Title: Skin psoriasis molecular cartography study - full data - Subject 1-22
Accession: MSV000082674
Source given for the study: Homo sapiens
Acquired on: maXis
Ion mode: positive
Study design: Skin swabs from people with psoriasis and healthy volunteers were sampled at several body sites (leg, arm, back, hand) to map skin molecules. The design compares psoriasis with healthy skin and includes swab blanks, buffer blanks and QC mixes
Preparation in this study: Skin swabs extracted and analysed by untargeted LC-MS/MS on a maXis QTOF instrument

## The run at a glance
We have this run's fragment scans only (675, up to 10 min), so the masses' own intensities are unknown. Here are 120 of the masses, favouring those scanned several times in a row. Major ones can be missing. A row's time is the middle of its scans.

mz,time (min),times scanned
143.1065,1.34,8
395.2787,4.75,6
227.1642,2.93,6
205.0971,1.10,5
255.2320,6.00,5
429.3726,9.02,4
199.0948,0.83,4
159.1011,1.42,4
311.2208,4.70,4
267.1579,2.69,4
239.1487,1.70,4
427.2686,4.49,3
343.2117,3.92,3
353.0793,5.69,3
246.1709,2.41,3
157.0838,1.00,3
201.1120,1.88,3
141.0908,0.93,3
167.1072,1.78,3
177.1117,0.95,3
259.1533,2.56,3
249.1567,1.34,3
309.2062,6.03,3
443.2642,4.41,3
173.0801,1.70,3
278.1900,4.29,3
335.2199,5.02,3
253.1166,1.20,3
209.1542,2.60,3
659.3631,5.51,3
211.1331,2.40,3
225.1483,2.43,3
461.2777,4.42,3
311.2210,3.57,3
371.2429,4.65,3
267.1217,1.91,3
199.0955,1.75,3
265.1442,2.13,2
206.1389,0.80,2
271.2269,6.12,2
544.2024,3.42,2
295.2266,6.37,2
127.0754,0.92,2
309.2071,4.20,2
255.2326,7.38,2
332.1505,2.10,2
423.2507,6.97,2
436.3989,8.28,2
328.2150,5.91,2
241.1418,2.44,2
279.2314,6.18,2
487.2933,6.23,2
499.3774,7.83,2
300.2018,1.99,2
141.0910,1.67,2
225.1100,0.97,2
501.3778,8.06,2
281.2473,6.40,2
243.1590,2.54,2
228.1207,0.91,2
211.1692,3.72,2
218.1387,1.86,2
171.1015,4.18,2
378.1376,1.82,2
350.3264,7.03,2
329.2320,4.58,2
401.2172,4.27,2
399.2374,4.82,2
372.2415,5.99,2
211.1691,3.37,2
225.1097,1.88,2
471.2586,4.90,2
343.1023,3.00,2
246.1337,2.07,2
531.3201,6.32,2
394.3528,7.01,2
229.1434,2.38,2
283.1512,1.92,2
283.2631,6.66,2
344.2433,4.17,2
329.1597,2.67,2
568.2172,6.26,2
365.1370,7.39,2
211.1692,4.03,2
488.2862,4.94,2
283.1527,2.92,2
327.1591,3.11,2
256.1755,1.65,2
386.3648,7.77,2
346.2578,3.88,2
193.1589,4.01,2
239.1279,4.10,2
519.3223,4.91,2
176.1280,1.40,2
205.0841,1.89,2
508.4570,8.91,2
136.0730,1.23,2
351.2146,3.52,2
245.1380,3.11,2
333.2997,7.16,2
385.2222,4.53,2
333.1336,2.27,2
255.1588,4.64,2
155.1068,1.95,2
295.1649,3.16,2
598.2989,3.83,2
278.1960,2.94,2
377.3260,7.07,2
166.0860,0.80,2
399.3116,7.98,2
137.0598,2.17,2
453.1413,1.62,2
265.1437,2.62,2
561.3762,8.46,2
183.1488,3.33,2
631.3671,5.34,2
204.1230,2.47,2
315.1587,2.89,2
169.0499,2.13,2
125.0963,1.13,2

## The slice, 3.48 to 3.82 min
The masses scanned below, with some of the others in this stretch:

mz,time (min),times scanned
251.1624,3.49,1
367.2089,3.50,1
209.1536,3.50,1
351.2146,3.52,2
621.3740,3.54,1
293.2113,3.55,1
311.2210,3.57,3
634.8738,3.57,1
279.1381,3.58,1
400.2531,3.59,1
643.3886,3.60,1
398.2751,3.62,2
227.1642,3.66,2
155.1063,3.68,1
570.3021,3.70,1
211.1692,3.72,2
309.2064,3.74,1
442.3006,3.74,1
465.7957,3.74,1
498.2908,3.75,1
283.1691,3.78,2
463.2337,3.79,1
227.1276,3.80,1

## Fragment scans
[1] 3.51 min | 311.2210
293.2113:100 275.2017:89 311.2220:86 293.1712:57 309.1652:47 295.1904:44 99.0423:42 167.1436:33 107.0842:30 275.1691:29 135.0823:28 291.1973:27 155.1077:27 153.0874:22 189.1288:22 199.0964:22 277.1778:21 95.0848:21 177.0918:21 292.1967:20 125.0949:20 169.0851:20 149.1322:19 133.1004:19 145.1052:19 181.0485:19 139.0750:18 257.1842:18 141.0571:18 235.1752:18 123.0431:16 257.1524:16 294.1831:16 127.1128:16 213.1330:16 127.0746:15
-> Ion C18H31O4+, likely [M+H]+ of C18H30O4; structure open.

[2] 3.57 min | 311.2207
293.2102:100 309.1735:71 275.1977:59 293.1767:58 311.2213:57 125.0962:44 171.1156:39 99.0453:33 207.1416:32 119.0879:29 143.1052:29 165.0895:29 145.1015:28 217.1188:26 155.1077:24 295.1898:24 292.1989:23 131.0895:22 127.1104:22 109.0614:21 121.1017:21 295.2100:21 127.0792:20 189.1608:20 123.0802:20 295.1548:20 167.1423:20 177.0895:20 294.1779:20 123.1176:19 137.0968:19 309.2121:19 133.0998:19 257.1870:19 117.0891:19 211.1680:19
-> Ion C18H31O4+, likely [M+H]+ of C18H30O4; structure open.

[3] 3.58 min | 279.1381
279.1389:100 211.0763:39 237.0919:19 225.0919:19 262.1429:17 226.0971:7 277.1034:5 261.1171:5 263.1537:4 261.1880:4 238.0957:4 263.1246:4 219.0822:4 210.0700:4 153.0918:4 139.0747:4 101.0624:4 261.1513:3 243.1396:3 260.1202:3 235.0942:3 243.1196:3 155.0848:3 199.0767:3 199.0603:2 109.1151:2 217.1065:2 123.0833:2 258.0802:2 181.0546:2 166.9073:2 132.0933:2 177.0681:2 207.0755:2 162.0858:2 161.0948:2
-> Best ion formula, uncertain: C19H19O2+.
Fragment ions:
  139.0747 C8H11O2+ (loss of C11H8)
  153.0918 C9H13O2+ (loss of C10H6)
  155.0848 C12H11+ (loss of C7H8O2)
  161.0948 C11H13O+ (loss of C8H6O)
  199.0767 C13H11O2+ (loss of C6H8)
  211.0763 C14H11O2+ (loss of C5H8)
  225.0919 C15H13O2+ (loss of C4H6)
  237.0919 C16H13O2+ (loss of C3H6)
  279.1389 precursor
Possible structures for C19H18O2 [M+H]+ (probability):
  Oc1ccc2cc1Oc1ccc(cc1)CCC=CC=CC2 (15%)
  Oc1ccc2cc1-c1cc(ccc1O)CCC=CC=CC2 (4%)
  C=CC1=CCC2(C)C(=O)c3ccccc3C3=C2C1CCO3 (3%)
  none of these (78%)

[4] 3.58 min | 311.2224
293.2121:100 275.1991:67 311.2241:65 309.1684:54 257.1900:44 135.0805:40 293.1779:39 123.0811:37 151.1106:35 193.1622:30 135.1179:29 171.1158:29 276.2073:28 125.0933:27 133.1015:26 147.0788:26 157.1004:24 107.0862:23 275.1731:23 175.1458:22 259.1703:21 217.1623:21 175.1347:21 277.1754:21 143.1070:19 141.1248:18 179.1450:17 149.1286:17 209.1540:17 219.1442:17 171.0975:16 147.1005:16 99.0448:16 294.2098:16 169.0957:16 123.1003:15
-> Ion C18H31O4+, likely [M+H]+ of C18H30O4; structure open.
Fragment ions:
  99.0448 C5H7O2+
  107.0862 C8H11+
  123.0811 C8H11O+ (loss of C10H20O3)
  133.1015 C10H13+ (loss of C8H18O4)
  135.0805 C9H11O+ (loss of C9H20O3)
  135.1179 C10H15+ (loss of C8H16O4)
  143.1070 C8H15O2+ (loss of C10H16O2)
  147.1005 C7H15O3+ (loss of C11H16O)
  151.1106 C10H15O+ (loss of C8H16O3)
  157.1004 C12H13+
  171.1158 C13H15+
  209.1540 C13H21O2+ (loss of C5H10O2)
  257.1900 C18H25O+ (loss of 3 H2O)
  259.1703 C17H23O2+
  275.1991 C18H27O2+ (loss of 2 H2O)
  276.2073 C18H28O2+•
  293.2121 C18H29O3+ (loss of H2O)
  311.2241 precursor

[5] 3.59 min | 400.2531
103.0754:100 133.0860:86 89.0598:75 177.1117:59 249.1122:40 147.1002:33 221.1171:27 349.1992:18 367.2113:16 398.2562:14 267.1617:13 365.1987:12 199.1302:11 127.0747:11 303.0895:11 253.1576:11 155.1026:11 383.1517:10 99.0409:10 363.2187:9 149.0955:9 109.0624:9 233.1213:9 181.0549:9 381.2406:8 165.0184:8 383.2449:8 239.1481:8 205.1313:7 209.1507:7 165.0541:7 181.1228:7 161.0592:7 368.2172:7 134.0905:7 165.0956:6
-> Best ion formula, uncertain: C17H38NO9+.
Fragment ions:
  89.0598 C4H9O2+
  103.0754 C5H11O2+
  127.0747 C7H11O2+
  133.0860 C6H13O3+
  147.1002 C7H15O3+
  149.0955 C10H13O+
  161.0592 C10H9O2+
  165.0184 C8H5O4+
  165.0541 C9H9O3+
  177.1117 C8H17O4+
  181.1228 C11H17O2+
  239.1481 C10H23O6+ (loss of C7H15NO3)

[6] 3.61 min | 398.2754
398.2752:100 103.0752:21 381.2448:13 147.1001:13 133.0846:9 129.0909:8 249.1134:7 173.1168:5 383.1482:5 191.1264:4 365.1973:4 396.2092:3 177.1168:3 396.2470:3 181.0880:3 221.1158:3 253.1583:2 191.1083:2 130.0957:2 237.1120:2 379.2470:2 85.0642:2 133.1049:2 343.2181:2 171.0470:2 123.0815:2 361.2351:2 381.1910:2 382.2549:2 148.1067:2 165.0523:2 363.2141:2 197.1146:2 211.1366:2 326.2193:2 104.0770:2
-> Best ion formula, uncertain: C18H40NO8+.

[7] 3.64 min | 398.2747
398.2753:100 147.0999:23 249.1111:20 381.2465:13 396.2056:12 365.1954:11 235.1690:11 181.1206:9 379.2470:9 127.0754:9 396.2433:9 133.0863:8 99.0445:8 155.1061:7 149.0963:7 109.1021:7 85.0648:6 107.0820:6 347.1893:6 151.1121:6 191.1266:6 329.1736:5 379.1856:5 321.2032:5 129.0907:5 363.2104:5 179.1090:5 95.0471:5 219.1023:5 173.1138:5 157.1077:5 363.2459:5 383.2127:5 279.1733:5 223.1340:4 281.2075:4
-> Best ion formula, uncertain: C18H40NO8+. A better scan would help confirm this.

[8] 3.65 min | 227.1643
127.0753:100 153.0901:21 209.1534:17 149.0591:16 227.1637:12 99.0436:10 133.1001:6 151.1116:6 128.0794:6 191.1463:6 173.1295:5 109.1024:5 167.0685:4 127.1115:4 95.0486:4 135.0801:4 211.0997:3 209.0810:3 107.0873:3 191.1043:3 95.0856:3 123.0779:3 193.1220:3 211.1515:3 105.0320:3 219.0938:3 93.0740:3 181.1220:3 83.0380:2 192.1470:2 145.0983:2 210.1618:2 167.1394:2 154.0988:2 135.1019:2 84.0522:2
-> Ion C13H23O3+, likely [M+H]+ of C13H22O3; structure open.
Fragment ions:
  99.0436 C5H7O2+ (loss of C8H16O)
  127.0753 C7H11O2+ (loss of C6H12O)
  127.1115 C8H15O+ (loss of C5H8O2)
  133.1001 C10H13+
  151.1116 C10H15O+ (loss of C3H8O2)
  153.0901 C9H13O2+ (loss of C4H10O)
  209.1534 C13H21O2+ (loss of H2O)
  227.1637 precursor

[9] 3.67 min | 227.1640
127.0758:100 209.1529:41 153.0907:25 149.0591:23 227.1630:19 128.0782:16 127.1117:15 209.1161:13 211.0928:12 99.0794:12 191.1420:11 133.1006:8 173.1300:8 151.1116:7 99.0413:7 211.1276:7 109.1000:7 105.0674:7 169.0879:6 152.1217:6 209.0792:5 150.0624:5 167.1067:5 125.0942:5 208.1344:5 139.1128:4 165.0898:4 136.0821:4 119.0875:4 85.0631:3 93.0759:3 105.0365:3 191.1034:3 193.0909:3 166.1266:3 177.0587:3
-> Ion C13H23O3+, likely [M+H]+ of C13H22O3; structure open.
Fragment ions:
  99.0794 C6H11O+ (loss of C7H12O2)
  109.1000 C8H13+ (loss of C5H10O3)
  127.0758 C7H11O2+ (loss of C6H12O)
  127.1117 C8H15O+ (loss of C5H8O2)
  133.1006 C10H13+
  151.1116 C10H15O+ (loss of C3H8O2)
  153.0907 C9H13O2+ (loss of C4H10O)
  167.1067 C10H15O2+ (loss of C3H8O)
  191.1420 C13H19O+ (loss of 2 H2O)
  209.1529 C13H21O2+ (loss of H2O)
  227.1630 precursor

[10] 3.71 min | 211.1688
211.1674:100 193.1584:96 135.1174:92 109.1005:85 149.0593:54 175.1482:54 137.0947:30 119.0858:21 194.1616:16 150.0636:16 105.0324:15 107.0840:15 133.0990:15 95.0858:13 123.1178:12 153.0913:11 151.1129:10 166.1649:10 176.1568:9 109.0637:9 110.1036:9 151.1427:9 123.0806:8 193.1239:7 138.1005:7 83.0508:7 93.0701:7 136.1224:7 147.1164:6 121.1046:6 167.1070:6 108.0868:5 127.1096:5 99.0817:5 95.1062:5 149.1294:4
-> Ion C13H23O2+, likely [M+H]+ of C13H22O2; structure open.
Fragment ions:
  93.0701 C7H9+ (loss of C6H14O2)
  95.0858 C7H11+ (loss of C6H12O2)
  109.0637 C7H9O+ (loss of C6H14O)
  109.1005 C8H13+ (loss of C5H10O2)
  123.0806 C8H11O+ (loss of C5H12O)
  123.1178 C9H15+ (loss of C4H8O2)
  135.1174 C10H15+ (loss of C3H8O2)
  147.1164 C11H15+
  153.0913 C9H13O2+ (loss of C4H10)
  167.1070 C10H15O2+ (loss of C3H8)
  175.1482 C13H19+ (loss of 2 H2O)
  193.1584 C13H21O+ (loss of H2O)
  211.1674 precursor

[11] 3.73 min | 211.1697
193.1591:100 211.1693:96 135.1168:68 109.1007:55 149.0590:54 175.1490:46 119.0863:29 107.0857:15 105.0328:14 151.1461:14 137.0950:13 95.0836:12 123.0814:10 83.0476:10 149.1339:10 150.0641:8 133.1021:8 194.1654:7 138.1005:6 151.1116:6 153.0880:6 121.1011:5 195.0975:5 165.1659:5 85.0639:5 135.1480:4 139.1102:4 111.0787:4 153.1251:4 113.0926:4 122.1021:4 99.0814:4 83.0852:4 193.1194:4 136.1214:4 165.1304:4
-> Composition C13H23O2+; not identified further.
Fragment ions:
  85.0639 C5H9O+ (loss of C8H14O)
  107.0857 C8H11+ (loss of C5H12O2)
  109.1007 C8H13+ (loss of C5H10O2)
  121.1011 C9H13+ (loss of C4H10O2)
  123.0814 C8H11O+ (loss of C5H12O)
  133.1021 C10H13+
  135.1168 C10H15+ (loss of C3H8O2)
  137.0950 C9H13O+ (loss of C4H10O)
  151.1116 C10H15O+ (loss of C3H8O)
  175.1490 C13H19+ (loss of 2 H2O)
  193.1591 C13H21O+ (loss of H2O)
  211.1693 precursor

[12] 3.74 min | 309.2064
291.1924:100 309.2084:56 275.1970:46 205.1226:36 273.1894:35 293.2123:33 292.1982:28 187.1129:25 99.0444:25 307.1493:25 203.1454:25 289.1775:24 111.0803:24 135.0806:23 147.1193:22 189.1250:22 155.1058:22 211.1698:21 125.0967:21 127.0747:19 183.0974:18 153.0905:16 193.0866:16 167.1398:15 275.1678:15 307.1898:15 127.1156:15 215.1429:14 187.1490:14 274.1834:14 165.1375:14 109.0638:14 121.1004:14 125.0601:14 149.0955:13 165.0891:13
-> Composition C18H29O4+; not identified further.

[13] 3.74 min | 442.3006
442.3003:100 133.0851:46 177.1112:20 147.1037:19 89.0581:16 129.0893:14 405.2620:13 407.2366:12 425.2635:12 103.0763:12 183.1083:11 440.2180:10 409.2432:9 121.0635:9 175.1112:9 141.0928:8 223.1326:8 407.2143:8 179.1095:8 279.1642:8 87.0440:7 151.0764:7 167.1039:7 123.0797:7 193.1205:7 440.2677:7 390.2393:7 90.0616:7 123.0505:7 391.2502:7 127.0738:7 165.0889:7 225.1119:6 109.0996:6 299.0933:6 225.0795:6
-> Composition C20H44NO9+; not identified further. A better scan would help confirm this.

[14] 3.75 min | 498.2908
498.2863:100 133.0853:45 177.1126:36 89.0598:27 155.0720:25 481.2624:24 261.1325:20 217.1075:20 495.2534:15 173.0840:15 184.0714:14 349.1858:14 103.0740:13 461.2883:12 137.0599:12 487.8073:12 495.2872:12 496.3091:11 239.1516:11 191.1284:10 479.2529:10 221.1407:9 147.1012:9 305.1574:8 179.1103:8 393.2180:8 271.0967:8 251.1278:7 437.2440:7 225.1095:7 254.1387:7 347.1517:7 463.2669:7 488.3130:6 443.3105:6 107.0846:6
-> Losses from the precursor: NH3 to 481.2624. Low-mass fragments fit 89.0598 C4H9O2+. Candidate ion formulas, none certain: C22H44NO11+ 0.49. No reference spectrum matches.

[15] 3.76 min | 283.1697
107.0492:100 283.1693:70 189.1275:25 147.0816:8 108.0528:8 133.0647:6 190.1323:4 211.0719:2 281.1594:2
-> Composition C19H23O2+; not identified further. May be an in-source fragment.
Fragment ions:
  107.0492 C7H7O+ (loss of C12H16O)
  133.0647 C9H9O+ (loss of C10H14O)
  189.1275 C13H17O+ (loss of C6H6O)
  283.1693 precursor

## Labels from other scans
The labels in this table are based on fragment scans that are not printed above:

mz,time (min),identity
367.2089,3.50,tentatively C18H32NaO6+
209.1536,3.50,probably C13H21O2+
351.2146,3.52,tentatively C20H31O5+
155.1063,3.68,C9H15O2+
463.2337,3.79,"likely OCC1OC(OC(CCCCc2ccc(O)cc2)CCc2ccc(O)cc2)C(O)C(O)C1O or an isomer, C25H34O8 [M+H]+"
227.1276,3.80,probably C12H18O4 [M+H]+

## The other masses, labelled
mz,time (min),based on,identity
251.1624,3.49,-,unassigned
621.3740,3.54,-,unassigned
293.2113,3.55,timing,probably [M+H-H2O]+ of the molecule that gives 311.2210 (C18H30O4)
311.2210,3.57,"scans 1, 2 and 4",probably C18H30O4 [M+H]+
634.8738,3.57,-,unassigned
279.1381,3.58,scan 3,tentatively C19H19O2+
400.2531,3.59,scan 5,tentatively C17H38NO9+
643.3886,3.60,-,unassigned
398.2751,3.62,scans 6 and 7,tentatively C18H40NO8+
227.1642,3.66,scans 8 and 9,probably C13H22O3 [M+H]+
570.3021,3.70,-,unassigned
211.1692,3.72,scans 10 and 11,probably C13H22O2 [M+H]+
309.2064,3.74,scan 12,probably C18H29O4+
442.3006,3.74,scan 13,probably C20H44NO9+
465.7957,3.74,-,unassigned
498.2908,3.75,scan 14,unassigned
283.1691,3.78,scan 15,C19H23O2+

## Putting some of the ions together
- At 3.57 min, 2 masses probably come from one molecule, C18H30O4: 311.2210 [M+H]+ and 293.2113 [M+H-H2O]+.